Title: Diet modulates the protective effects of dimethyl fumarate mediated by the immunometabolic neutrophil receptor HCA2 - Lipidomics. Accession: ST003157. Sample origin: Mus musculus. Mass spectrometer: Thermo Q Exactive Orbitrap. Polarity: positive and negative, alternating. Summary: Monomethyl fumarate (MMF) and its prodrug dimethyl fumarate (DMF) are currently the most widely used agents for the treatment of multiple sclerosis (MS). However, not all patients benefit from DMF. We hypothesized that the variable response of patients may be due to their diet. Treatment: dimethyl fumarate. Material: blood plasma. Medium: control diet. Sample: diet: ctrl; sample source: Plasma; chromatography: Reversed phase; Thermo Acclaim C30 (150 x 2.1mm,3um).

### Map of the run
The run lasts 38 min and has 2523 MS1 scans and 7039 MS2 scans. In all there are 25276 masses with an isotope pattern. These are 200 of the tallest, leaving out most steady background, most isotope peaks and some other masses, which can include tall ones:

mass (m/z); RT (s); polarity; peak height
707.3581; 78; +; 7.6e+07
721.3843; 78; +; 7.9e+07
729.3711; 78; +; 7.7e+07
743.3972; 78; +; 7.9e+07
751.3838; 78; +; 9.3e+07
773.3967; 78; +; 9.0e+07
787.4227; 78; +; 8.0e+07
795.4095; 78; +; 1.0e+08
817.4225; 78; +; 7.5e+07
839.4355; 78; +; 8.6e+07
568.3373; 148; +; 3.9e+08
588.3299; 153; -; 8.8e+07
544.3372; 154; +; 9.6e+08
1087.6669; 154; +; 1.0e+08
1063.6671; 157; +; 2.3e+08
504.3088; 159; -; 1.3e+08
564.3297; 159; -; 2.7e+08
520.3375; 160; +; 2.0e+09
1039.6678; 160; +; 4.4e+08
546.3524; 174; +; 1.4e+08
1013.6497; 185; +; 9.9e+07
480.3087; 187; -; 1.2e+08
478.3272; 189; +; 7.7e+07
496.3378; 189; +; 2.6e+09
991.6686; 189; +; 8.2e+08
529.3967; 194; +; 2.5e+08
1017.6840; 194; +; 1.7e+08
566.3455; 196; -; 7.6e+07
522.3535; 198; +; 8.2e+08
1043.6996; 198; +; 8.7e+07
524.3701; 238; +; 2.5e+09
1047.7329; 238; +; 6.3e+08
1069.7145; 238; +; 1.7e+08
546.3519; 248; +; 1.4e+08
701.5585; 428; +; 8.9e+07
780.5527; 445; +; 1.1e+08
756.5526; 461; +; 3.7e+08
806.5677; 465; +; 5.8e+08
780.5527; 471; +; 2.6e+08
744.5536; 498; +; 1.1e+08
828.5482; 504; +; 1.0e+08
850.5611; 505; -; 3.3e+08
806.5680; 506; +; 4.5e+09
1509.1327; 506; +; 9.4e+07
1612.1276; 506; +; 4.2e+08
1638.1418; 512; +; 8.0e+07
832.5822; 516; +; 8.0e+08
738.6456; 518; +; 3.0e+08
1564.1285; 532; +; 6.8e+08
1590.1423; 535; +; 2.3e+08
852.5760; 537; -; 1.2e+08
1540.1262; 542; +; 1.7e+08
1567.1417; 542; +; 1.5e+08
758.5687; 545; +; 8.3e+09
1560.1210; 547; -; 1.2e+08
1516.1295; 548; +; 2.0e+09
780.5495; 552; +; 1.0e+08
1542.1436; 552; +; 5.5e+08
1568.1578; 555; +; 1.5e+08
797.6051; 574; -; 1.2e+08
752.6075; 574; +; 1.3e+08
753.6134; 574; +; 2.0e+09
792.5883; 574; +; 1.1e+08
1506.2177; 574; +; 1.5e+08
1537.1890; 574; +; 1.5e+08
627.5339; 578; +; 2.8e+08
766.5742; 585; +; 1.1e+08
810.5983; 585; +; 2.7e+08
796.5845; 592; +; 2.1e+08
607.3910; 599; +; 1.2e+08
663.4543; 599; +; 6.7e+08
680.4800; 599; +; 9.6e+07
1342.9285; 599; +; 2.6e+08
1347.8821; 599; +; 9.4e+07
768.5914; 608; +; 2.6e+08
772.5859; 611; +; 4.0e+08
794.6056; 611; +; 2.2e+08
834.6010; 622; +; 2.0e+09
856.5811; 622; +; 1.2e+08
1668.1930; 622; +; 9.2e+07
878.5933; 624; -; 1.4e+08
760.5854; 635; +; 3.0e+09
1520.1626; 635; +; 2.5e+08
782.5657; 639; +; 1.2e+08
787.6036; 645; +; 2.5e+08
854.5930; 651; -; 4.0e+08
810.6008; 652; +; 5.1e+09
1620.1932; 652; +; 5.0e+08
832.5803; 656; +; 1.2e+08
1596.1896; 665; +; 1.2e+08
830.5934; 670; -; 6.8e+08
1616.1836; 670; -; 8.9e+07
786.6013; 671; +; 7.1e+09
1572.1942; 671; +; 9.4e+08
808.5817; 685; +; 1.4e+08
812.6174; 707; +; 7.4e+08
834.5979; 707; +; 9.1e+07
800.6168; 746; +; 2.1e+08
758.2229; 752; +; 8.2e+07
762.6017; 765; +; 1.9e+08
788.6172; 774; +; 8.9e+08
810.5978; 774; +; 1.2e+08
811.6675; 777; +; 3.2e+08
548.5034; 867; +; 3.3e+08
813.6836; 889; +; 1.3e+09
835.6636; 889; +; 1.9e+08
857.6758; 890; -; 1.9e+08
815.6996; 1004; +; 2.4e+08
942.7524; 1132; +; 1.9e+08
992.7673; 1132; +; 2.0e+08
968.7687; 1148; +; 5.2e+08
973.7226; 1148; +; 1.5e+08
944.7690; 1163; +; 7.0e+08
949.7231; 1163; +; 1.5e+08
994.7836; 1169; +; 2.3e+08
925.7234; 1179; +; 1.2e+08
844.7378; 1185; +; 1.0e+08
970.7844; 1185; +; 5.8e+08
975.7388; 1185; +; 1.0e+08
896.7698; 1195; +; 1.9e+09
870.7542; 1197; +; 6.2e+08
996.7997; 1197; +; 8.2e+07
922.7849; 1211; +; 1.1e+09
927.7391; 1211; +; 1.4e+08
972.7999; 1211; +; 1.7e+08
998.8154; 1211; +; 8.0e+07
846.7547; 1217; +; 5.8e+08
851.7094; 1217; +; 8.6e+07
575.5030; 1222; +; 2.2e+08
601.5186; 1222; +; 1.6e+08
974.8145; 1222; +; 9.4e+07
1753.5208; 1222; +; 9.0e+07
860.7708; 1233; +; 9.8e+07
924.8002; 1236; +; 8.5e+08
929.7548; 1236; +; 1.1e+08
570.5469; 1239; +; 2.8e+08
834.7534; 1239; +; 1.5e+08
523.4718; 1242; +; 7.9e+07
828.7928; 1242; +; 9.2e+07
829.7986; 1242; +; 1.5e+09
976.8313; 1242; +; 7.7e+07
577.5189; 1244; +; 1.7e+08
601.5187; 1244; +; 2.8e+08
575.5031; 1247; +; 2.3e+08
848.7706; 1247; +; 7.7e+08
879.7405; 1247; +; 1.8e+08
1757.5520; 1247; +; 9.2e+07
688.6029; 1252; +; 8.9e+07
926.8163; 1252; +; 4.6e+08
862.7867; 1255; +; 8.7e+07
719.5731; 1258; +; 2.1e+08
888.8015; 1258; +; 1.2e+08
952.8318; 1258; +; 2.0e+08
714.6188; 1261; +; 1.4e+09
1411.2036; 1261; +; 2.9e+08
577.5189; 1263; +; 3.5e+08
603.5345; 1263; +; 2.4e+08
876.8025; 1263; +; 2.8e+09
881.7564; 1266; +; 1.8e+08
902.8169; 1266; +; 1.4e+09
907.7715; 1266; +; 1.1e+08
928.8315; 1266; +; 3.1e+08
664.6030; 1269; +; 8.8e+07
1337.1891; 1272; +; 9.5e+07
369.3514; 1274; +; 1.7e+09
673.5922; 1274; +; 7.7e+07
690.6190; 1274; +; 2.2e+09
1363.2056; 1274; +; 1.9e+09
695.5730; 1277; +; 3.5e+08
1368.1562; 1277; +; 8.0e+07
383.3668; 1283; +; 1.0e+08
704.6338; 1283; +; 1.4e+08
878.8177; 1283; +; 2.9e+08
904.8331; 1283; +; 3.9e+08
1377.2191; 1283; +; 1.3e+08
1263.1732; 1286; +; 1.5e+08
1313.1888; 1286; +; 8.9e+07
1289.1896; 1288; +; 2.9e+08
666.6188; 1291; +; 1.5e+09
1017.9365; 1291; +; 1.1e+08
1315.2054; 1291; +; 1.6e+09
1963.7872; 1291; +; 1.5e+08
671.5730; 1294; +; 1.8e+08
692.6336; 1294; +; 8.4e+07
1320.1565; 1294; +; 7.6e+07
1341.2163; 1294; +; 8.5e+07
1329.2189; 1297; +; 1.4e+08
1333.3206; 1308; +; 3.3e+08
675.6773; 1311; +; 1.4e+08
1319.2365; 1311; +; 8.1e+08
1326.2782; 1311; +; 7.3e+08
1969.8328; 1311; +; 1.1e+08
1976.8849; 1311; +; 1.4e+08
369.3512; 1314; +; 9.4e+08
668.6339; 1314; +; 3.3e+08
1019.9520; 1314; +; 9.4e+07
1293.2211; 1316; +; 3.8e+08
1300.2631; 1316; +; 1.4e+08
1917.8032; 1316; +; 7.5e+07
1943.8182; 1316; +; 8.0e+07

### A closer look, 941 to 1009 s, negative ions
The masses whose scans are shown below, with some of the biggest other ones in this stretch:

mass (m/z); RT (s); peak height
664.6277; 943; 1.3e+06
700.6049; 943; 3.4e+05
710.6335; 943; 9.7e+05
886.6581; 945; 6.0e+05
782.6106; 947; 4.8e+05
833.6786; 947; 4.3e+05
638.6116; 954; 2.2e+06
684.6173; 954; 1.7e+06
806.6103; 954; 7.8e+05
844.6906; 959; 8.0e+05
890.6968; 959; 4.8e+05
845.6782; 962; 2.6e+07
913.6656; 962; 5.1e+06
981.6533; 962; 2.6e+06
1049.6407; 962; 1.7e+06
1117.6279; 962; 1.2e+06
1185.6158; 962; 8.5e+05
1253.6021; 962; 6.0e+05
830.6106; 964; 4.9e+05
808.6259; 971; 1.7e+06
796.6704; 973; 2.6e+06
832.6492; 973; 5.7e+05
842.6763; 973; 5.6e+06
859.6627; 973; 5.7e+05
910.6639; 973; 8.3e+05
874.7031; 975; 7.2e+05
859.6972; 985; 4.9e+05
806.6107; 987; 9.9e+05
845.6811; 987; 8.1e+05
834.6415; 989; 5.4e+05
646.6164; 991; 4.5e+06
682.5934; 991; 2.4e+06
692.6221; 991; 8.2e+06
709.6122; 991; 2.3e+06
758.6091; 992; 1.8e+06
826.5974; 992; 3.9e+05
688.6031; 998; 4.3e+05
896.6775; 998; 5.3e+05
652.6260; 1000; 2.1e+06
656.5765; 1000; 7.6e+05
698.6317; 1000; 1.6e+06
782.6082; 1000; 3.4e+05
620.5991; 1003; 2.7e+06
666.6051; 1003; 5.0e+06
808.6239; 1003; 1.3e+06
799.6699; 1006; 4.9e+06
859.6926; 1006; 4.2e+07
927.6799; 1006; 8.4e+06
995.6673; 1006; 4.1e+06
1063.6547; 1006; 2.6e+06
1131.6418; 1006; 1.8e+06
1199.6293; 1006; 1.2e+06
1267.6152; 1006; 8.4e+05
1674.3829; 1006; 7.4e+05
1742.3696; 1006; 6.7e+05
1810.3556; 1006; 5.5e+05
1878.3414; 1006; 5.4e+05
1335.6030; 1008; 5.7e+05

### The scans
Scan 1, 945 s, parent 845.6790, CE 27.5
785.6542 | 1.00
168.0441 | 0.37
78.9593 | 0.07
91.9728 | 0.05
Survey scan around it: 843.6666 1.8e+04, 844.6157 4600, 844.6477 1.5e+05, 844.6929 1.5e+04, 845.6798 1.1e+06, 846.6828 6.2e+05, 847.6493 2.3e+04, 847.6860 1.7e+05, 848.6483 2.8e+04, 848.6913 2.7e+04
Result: Level 3: SM 41:1;O2 | C46H93N2O6P | [M+HCOO]-.
Peaks: 78.9593 = O3P- | 168.0441 = C4H11NO4P- | 785.6542 = C45H90N2O6P-

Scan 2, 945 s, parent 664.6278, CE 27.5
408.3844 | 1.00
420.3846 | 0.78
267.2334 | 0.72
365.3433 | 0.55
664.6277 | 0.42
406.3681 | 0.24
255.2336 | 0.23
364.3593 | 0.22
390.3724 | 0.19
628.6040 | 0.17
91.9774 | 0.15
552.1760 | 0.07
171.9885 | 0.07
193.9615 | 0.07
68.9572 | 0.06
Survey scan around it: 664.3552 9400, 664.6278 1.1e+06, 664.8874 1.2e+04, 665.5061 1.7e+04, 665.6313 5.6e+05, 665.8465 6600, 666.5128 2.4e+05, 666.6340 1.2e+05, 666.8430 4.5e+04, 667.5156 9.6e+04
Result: Tentatively the lipid Cer 42:1;O3 (C42H83NO4, [M-H]-).
Peaks: 255.2336 = C16H31O2- | 267.2334 = C17H31O2- | 364.3593 = C24H46NO- | 365.3433 = C24H45O2- | 406.3681 = C26H48NO2- | 408.3844 = C26H50NO2- | 420.3846 = C27H50NO2- | 628.6040 = C42H78NO2- | 664.6277 = C42H82NO4- precursor

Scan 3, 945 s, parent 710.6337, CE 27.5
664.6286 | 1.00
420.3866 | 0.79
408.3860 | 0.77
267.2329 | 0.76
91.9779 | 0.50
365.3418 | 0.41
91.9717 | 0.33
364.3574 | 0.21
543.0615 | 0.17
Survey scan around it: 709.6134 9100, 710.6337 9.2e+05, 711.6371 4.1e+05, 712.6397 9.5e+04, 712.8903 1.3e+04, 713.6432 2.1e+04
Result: Comes out with scan 2, and the two masses fit one molecule, C42H83NO4, as [M-H]- there and [M+HCOO]- here. So this ion is probably C43H84NO6-.
Peaks: 267.2329 = C17H31O2- | 364.3574 = C24H46NO- | 365.3418 = C24H45O2- | 408.3860 = C26H50NO2- | 420.3866 = C27H50NO2- | 664.6286 = C42H82NO4-

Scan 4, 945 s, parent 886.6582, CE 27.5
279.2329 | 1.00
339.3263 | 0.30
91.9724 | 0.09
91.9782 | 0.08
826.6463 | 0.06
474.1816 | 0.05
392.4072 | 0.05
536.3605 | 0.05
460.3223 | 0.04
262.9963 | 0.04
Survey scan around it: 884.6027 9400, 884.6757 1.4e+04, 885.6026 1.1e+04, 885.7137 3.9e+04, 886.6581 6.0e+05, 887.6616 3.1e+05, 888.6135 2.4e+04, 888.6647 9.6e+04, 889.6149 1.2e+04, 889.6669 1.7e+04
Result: Ion C49H93NO10P-, likely [M+HCOO]- of C48H92NO8P; structure open. Likely class: Glycerophospholipids. A better scan would help confirm this.
Peaks: 262.9963 = C8H8O8P- | 279.2329 = C18H31O2- | 339.3263 = C22H43O2- | 536.3605 = C30H50NO7-

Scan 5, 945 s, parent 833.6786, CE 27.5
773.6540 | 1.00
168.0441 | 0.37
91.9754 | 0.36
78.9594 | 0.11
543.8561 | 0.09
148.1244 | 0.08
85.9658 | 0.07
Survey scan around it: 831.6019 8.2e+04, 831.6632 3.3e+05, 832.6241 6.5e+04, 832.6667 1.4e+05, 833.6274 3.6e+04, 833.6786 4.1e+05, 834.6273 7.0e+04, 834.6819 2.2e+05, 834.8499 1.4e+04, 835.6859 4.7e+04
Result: [M+HCOO]- of SM 40:0;O2, C45H93N2O6P (rule-based lipid annotation). Sum composition; the individual chains are not resolved.
Peaks: 78.9594 = O3P- | 168.0441 = C4H11NO4P- | 773.6540 = C44H90N2O6P-

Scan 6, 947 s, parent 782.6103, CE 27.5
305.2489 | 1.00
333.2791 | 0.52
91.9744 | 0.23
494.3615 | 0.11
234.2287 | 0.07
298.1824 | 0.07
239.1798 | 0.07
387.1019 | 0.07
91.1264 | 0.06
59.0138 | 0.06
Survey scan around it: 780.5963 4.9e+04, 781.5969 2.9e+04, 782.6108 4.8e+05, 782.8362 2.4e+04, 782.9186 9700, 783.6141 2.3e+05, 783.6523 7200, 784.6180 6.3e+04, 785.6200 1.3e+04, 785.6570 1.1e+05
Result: Ion C45H85NO7P-, likely [M-H]- of C45H86NO7P; structure open. Likely class: Glycerophospholipids.
Peaks: 59.0138 = C2H3O2- | 298.1824 = C19H24NO2- | 305.2489 = C20H33O2- | 333.2791 = C22H37O2- | 494.3615 = C25H53NO6P-

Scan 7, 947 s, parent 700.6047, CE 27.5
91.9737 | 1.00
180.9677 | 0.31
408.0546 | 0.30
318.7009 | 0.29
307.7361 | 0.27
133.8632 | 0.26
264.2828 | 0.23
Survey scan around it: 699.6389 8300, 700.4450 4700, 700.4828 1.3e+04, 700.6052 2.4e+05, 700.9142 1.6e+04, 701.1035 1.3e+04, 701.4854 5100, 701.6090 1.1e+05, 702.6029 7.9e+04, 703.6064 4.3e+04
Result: Comes out with scan 2, and together they fit one molecule, C42H83NO4, as [M-H]- there and [M+Cl]- here. So this ion is probably C42H83ClNO4-.

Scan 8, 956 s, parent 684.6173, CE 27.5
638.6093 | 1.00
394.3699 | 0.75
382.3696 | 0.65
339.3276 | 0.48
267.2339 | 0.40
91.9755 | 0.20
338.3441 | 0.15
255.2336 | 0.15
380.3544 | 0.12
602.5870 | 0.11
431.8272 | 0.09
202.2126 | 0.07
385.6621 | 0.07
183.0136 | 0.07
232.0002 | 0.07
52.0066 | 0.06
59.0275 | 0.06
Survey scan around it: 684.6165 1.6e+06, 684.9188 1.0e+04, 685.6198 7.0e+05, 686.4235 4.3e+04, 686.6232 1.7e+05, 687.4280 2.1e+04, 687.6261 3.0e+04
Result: Ion formula C41H82NO6-; adduct and structure open. Likely class: Sphingolipids.
Peaks: 255.2336 = C16H31O2- | 267.2339 = C17H31O2- | 338.3441 = C22H44NO- | 339.3276 = C22H43O2- | 380.3544 = C24H46NO2- | 382.3696 = C24H48NO2- | 394.3699 = C25H48NO2- | 602.5870 = C40H76NO2- | 638.6093 = C40H80NO4-

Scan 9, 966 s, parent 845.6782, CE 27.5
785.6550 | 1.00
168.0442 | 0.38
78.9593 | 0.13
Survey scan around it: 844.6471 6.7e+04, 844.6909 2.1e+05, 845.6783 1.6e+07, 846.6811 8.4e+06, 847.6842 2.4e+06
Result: Fragments are those of a sphingomyelin. Mass fits SM 41:1;O2, C46H93N2O6P, as [M+HCOO]-.
Peaks: 78.9593 = O3P- | 168.0442 = C4H11NO4P- | 785.6550 = C45H90N2O6P-

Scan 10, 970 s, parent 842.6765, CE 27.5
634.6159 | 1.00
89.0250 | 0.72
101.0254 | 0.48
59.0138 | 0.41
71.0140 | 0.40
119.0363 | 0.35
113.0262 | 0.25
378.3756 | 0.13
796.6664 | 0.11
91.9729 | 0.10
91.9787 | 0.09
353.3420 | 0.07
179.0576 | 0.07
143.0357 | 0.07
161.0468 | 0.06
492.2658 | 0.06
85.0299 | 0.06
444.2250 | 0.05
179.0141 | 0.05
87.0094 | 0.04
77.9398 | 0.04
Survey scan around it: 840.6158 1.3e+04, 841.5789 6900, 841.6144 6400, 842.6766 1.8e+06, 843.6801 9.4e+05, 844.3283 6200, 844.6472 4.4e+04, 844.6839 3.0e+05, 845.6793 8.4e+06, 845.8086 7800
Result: Ion formula C48H92NO10-; adduct and structure open.
Peaks: 59.0138 = C2H3O2- | 71.0140 = C3H3O2- | 85.0299 = C4H5O2- | 87.0094 = C3H3O3- | 89.0250 = C3H5O3- | 101.0254 = C4H5O3- | 119.0363 = C4H7O4- | 143.0357 = C6H7O4- | 161.0468 = C6H9O5- | 179.0576 = C6H11O6- | 353.3420 = C23H45O2- | 378.3756 = C25H48NO- | 444.2250 = C21H34NO9- | 634.6159 = C41H80NO3- | 796.6664 = C47H90NO8-

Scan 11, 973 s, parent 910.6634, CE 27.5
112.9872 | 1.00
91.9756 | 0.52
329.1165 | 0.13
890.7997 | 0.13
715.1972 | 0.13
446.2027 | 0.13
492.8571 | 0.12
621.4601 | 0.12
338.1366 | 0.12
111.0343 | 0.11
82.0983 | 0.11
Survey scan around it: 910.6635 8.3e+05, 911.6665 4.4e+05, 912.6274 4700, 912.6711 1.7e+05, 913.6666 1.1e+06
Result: Comes out with scan 10, and together they fit one molecule, C47H91NO8, as [M+HCOO]- there and [M+HCOO+HCOONa]- here. Without that clue: Ion formula C49H91F3NO10-; adduct and structure open. Another ion of the same compound would help confirm this.

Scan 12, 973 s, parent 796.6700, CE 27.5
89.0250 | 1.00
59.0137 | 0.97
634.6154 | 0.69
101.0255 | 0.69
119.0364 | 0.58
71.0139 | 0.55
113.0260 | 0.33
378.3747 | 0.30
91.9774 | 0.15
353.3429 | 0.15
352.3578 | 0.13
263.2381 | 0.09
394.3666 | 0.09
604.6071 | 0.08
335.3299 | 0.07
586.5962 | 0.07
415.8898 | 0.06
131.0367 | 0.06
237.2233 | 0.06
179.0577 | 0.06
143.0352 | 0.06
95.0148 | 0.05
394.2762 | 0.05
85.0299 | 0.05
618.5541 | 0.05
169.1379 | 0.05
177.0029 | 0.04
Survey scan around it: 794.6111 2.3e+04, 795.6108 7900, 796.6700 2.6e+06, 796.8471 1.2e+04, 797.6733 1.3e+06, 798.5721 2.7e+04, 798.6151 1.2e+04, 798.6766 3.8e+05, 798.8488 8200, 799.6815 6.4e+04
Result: Comes out with scan 10, and the two masses fit one molecule, C47H91NO8, as [M+HCOO]- there and [M-H]- here. Lipid HexCer 41:1;O2 (C47H91NO8, [M-H]-); chains and positions are not fixed.
Peaks: 59.0137 = C2H3O2- | 71.0139 = C3H3O2- | 85.0299 = C4H5O2- | 89.0250 = C3H5O3- | 95.0148 = C5H3O2- | 101.0255 = C4H5O3- | 119.0364 = C4H7O4- | 143.0352 = C6H7O4- | 179.0577 = C6H11O6- | 237.2233 = C16H29O- | 263.2381 = C18H31O- | 352.3578 = C23H46NO- | 353.3429 = C23H45O2- | 378.3747 = C25H48NO- | 394.2762 = C26H36NO2- | 586.5962 = C40H76NO- | 604.6071 = C40H78NO2- | 634.6154 = C41H80NO3-

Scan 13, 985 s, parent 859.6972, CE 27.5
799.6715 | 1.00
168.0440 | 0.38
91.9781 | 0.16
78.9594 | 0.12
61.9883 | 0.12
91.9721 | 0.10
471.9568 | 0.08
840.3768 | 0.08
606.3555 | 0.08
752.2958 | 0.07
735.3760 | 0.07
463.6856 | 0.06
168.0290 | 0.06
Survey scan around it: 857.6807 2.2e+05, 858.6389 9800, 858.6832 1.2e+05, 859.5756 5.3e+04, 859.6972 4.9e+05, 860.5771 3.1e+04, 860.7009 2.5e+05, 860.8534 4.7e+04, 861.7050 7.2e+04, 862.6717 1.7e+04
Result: Ion formula C48H96N2O8P-; adduct and structure open.
Peaks: 78.9594 = O3P- | 168.0440 = C4H11NO4P- | 799.6715 = C46H92N2O6P-

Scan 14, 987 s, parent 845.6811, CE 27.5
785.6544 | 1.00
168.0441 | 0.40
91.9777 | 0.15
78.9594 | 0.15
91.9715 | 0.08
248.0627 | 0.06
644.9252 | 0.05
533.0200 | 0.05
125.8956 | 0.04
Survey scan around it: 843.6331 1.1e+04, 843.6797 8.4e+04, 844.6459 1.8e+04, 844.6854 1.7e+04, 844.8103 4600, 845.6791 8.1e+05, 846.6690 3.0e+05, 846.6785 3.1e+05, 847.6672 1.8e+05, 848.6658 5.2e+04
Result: Ion formula C47H94N2O8P-; adduct and structure open. Likely class: Sphingolipids.
Peaks: 78.9594 = O3P- | 168.0441 = C4H11NO4P- | 785.6544 = C45H90N2O6P-

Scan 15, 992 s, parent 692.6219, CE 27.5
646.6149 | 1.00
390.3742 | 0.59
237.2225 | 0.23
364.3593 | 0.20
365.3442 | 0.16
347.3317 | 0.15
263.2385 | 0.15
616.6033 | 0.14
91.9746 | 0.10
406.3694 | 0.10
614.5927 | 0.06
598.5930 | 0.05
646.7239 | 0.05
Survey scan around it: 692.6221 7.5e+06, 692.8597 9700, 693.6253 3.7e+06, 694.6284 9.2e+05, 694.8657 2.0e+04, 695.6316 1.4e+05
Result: Ion formula C43H82NO5-; adduct and structure open. Likely class: Sphingolipids.
Peaks: 237.2225 = C16H29O- | 263.2385 = C18H31O- | 347.3317 = C24H43O- | 364.3593 = C24H46NO- | 365.3442 = C24H45O2- | 390.3742 = C26H48NO- | 406.3694 = C26H48NO2- | 598.5930 = C41H76NO- | 614.5927 = C41H76NO2- | 616.6033 = C41H78NO2- | 646.6149 = C42H80NO3-

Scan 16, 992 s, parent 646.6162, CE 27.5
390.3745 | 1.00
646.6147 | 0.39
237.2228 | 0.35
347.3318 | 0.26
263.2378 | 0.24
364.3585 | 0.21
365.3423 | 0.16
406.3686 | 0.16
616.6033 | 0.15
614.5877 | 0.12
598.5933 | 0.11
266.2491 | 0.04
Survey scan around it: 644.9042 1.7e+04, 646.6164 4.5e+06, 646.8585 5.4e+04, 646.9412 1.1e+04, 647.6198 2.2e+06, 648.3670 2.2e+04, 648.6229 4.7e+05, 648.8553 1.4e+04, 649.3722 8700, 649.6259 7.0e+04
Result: Appears at about the same time as scan 15, and the two masses fit one molecule, C42H81NO3, as [M+HCOO]- there and [M-H]- here. That would make the ion C42H80NO3-.
Peaks: 237.2228 = C16H29O- | 263.2378 = C18H31O- | 266.2491 = C17H32NO- | 347.3318 = C24H43O- | 364.3585 = C24H46NO- | 365.3423 = C24H45O2- | 390.3745 = C26H48NO- | 406.3686 = C26H48NO2- | 598.5933 = C41H76NO- | 614.5877 = C41H76NO2- | 616.6033 = C41H78NO2- | 646.6147 = C42H80NO3- precursor

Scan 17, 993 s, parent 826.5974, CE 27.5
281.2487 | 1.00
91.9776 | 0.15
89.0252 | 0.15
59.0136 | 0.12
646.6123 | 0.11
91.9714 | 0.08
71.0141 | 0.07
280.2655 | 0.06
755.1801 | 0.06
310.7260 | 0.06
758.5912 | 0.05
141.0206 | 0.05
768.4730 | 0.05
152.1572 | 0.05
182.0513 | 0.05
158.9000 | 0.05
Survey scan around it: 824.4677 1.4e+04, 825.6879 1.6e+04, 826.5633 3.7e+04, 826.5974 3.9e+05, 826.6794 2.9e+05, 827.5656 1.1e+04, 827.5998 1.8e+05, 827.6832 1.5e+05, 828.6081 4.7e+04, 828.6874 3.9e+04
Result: Low-mass fragments fit 141.0206 C6H5O4-, 89.0252 C3H5O3-, 71.0141 C3H3O2-, 59.0136 C2H3O2-.

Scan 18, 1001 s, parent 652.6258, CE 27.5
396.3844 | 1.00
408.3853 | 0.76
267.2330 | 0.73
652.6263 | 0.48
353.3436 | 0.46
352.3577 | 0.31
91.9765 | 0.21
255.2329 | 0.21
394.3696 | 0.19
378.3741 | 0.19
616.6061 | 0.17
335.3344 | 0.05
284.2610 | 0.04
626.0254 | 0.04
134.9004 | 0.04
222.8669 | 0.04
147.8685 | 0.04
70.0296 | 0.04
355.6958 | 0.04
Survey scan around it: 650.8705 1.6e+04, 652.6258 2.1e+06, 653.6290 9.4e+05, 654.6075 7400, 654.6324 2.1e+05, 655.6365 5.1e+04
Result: Ion formula C41H82NO4-; adduct and structure open. Likely class: Sphingolipids.
Peaks: 70.0296 = C3H4NO- | 255.2329 = C16H31O2- | 267.2330 = C17H31O2- | 284.2610 = C17H34NO2- | 335.3344 = C23H43O- | 352.3577 = C23H46NO- | 353.3436 = C23H45O2- | 378.3741 = C25H48NO- | 394.3696 = C25H48NO2- | 396.3844 = C25H50NO2- | 408.3853 = C26H50NO2- | 616.6061 = C41H78NO2- | 652.6263 = C41H82NO4- precursor

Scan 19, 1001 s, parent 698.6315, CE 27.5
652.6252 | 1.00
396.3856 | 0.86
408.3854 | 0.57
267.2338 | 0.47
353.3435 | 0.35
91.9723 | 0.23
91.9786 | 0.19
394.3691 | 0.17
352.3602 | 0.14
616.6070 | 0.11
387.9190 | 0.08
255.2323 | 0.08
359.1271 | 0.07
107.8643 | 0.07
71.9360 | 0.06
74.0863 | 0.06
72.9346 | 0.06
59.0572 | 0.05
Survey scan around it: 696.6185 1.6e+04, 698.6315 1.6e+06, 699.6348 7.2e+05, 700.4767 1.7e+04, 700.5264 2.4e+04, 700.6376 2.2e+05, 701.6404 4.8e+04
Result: Elutes with scan 18, and the two masses fit one molecule, C41H83NO4, as [M-H]- there and [M+HCOO]- here. The ion is then C42H84NO6-.
Peaks: 255.2323 = C16H31O2- | 267.2338 = C17H31O2- | 352.3602 = C23H46NO- | 353.3435 = C23H45O2- | 394.3691 = C25H48NO2- | 396.3856 = C25H50NO2- | 408.3854 = C26H50NO2- | 616.6070 = C41H78NO2- | 652.6252 = C41H82NO4-

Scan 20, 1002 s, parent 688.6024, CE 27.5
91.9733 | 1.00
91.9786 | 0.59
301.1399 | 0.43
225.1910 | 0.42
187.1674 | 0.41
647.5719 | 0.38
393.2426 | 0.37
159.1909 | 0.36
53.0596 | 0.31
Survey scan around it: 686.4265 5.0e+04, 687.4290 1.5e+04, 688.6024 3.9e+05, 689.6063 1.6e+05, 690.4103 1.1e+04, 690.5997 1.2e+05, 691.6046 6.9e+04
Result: Comes out with scan 18, and together they fit one molecule, C41H83NO4, as [M-H]- there and [M+Cl]- here. The ion is then C41H83ClNO4-.

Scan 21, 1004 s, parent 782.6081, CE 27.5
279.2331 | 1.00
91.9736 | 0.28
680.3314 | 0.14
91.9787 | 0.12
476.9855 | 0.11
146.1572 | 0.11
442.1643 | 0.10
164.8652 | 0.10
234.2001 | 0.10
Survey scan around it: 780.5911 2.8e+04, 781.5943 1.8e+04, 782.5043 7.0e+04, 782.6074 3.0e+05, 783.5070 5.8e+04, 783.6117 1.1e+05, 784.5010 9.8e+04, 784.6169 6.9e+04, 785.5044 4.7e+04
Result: Ion C45H85NO7P-, likely [M-H]- of C45H86NO7P; structure open.
Peaks: 279.2331 = C18H31O2-

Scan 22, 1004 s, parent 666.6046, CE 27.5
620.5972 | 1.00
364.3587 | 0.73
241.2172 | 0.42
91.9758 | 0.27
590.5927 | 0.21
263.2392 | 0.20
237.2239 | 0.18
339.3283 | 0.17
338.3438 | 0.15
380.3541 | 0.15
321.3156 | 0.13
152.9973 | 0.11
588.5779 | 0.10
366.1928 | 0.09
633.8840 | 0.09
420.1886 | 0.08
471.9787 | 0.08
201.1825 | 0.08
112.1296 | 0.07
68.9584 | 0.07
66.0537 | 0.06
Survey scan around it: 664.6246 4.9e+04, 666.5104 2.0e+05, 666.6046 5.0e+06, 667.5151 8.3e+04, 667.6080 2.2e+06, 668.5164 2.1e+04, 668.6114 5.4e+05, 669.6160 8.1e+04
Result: Ion formula C41H80NO5-; adduct and structure open. Likely class: Sphingolipids.
Peaks: 237.2239 = C16H29O- | 241.2172 = C15H29O2- | 263.2392 = C18H31O- | 321.3156 = C22H41O- | 338.3438 = C22H44NO- | 339.3283 = C22H43O2- | 364.3587 = C24H46NO- | 380.3541 = C24H46NO2- | 588.5779 = C39H74NO2- | 590.5927 = C39H76NO2- | 620.5972 = C40H78NO3-

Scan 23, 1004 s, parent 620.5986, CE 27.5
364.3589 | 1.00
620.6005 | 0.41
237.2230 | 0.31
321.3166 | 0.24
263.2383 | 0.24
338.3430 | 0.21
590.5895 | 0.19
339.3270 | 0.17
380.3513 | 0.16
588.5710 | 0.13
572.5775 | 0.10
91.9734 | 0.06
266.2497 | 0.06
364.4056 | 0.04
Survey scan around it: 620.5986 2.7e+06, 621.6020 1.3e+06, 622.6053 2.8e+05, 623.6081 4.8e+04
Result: Comes out with scan 22, and the two masses fit one molecule, C40H79NO3, as [M+HCOO]- there and [M-H]- here. Level 3: C40H79NO3 | [M-H]- | Cer 40:1;O2 or isomer. Only the total of carbons and double bonds is known. (ceramide).
Peaks: 237.2230 = C16H29O- | 263.2383 = C18H31O- | 321.3166 = C22H41O- | 338.3430 = C22H44NO- | 339.3270 = C22H43O2- | 364.3589 = C24H46NO- | 572.5775 = C39H74NO- | 588.5710 = C39H74NO2- | 590.5895 = C39H76NO2- | 620.6005 = C40H78NO3- precursor

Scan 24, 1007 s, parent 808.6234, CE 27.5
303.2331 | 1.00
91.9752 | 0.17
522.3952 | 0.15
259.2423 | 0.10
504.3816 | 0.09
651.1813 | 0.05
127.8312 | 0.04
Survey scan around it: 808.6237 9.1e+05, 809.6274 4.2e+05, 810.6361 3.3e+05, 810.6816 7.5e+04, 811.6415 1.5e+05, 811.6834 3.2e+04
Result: Tentatively the lipid PE O-42:4 (C47H88NO7P, [M-H]-).
Peaks: 259.2423 = C19H31- | 303.2331 = C20H31O2- | 504.3816 = C27H55NO5P- | 522.3952 = C27H57NO6P-

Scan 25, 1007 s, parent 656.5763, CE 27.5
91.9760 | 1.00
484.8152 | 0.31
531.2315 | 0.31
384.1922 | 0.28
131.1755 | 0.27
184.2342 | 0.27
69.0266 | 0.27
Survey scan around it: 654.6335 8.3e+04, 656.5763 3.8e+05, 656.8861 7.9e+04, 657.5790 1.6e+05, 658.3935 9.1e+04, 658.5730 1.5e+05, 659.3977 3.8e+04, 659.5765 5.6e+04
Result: Comes out with scan 23, and the two masses fit one molecule, C40H79NO3, as [M-H]- there and [M+Cl]- here. So this ion is probably C40H79ClNO3-.

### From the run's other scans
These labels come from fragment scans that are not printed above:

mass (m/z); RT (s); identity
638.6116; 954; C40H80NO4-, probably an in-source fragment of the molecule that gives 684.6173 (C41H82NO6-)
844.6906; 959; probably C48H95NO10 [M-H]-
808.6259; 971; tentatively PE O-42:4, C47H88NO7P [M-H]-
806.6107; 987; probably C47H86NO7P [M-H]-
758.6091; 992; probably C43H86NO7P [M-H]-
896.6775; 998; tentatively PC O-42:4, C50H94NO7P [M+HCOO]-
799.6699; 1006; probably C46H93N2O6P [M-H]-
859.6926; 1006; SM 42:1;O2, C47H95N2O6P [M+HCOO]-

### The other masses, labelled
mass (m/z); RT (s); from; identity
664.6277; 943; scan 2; tentatively Cer 42:1;O3, C42H83NO4 [M-H]-
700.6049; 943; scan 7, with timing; probably [M+Cl]- of the molecule that gives 664.6277 (tentatively Cer 42:1;O3)
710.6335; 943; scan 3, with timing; probably [M+HCOO]- of the molecule that gives 664.6277 (tentatively Cer 42:1;O3)
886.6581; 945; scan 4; probably C48H92NO8P [M+HCOO]-
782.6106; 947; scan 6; probably C45H86NO7P [M-H]-
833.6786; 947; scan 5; SM 40:0;O2, C45H93N2O6P [M+HCOO]-
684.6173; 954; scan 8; C41H82NO6-
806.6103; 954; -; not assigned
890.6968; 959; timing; probably [M+HCOO]- of the molecule that gives 844.6906 (C48H95NO10)
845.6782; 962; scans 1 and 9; SM 41:1;O2, C46H93N2O6P [M+HCOO]-
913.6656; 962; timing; probably [M+HCOO+HCOONa]- of the molecule that gives 845.6782 (SM 41:1;O2)
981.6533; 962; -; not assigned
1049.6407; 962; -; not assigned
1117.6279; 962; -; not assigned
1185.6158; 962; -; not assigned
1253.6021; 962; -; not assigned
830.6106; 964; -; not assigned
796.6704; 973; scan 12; HexCer 41:1;O2, C47H91NO8 [M-H]-
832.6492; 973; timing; probably [M+Cl]- of the molecule that gives 796.6704 (HexCer 41:1;O2)
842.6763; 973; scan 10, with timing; probably [M+HCOO]- of the molecule that gives 796.6704 (HexCer 41:1;O2)
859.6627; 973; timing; probably [M+NO3]- of the molecule that gives 796.6704 (HexCer 41:1;O2)
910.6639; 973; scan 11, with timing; probably [M+CF3COO]- of the molecule that gives 796.6704 (HexCer 41:1;O2)
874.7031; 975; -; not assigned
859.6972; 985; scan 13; C48H96N2O8P-
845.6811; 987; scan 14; C47H94N2O8P-
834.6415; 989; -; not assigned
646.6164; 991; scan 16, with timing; probably [M-H]- of the molecule that gives 692.6221 (C42H81NO3)
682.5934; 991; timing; probably [M+Cl]- of the molecule that gives 692.6221 (C42H81NO3)
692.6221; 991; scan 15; C43H82NO5-, which with 646.6164, 682.5934 and 709.6122 fits [M+HCOO]- of C42H81NO3
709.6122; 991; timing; probably [M+NO3]- of the molecule that gives 692.6221 (C42H81NO3)
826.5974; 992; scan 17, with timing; probably [M-H+HCOONa]- of the molecule that gives 758.6091 (C43H86NO7P)
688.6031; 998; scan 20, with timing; probably [M+Cl]- of the molecule that gives 652.6260 (C41H83NO4)
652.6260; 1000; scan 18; C41H82NO4-, which with 698.6317 and 688.6031 fits [M-H]- of C41H83NO4
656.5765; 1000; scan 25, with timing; probably [M+Cl]- of the molecule that gives 620.5991 (tentatively Cer 40:1;O2 or an isomer)
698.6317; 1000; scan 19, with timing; probably [M+HCOO]- of the molecule that gives 652.6260 (C41H83NO4)
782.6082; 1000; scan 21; probably C45H86NO7P [M-H]-
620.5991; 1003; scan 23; tentatively Cer 40:1;O2 or an isomer, C40H79NO3 [M-H]-
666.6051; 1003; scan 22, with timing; probably [M+HCOO]- of the molecule that gives 620.5991 (tentatively Cer 40:1;O2 or an isomer)
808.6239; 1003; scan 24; tentatively PE O-42:4, C47H88NO7P [M-H]-
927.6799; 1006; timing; probably [M+HCOO+HCOONa]- of the molecule that gives 859.6926 (SM 42:1;O2)
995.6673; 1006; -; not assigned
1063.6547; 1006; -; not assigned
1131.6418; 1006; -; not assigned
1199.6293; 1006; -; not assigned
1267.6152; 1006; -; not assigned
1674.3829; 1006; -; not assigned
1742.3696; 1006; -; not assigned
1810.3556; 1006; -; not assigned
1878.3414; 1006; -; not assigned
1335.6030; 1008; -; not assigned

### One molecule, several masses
- At 943 s, 3 masses probably come from one molecule, tentatively Cer 42:1;O3 (C42H83NO4): 664.6277 [M-H]-, 710.6335 [M+HCOO]- and 700.6049 [M+Cl]-.
- At 959 s, 2 masses probably come from one molecule, C48H95NO10: 844.6906 [M-H]- and 890.6968 [M+HCOO]-.
- At 962 s, 2 masses probably come from one molecule, SM 41:1;O2 (C46H93N2O6P): 845.6782 [M+HCOO]- and 913.6656 [M+HCOO+HCOONa]-.
- At 973 s, 5 masses probably come from one molecule, HexCer 41:1;O2 (C47H91NO8): 796.6704 [M-H]-, 842.6763 [M+HCOO]-, 832.6492 [M+Cl]-, 859.6627 [M+NO3]- and 910.6639 [M+CF3COO]-.
- At 991 s, 4 masses probably come from one molecule, C42H81NO3: 692.6221 [M+HCOO]-, 646.6164 [M-H]-, 682.5934 [M+Cl]- and 709.6122 [M+NO3]-.
- At 992 s, 2 masses probably come from one molecule, C43H86NO7P: 758.6091 [M-H]- and 826.5974 [M-H+HCOONa]-.
- At 1000 s, 3 masses probably come from one molecule, C41H83NO4: 652.6260 [M-H]-, 698.6317 [M+HCOO]- and 688.6031 [M+Cl]-.
- At 1003 s, 3 masses probably come from one molecule, tentatively Cer 40:1;O2 or an isomer (C40H79NO3): 620.5991 [M-H]-, 666.6051 [M+HCOO]- and 656.5765 [M+Cl]-.
- At 1006 s, 2 masses probably come from one molecule, SM 42:1;O2 (C47H95N2O6P): 859.6926 [M+HCOO]- and 927.6799 [M+HCOO+HCOONa]-.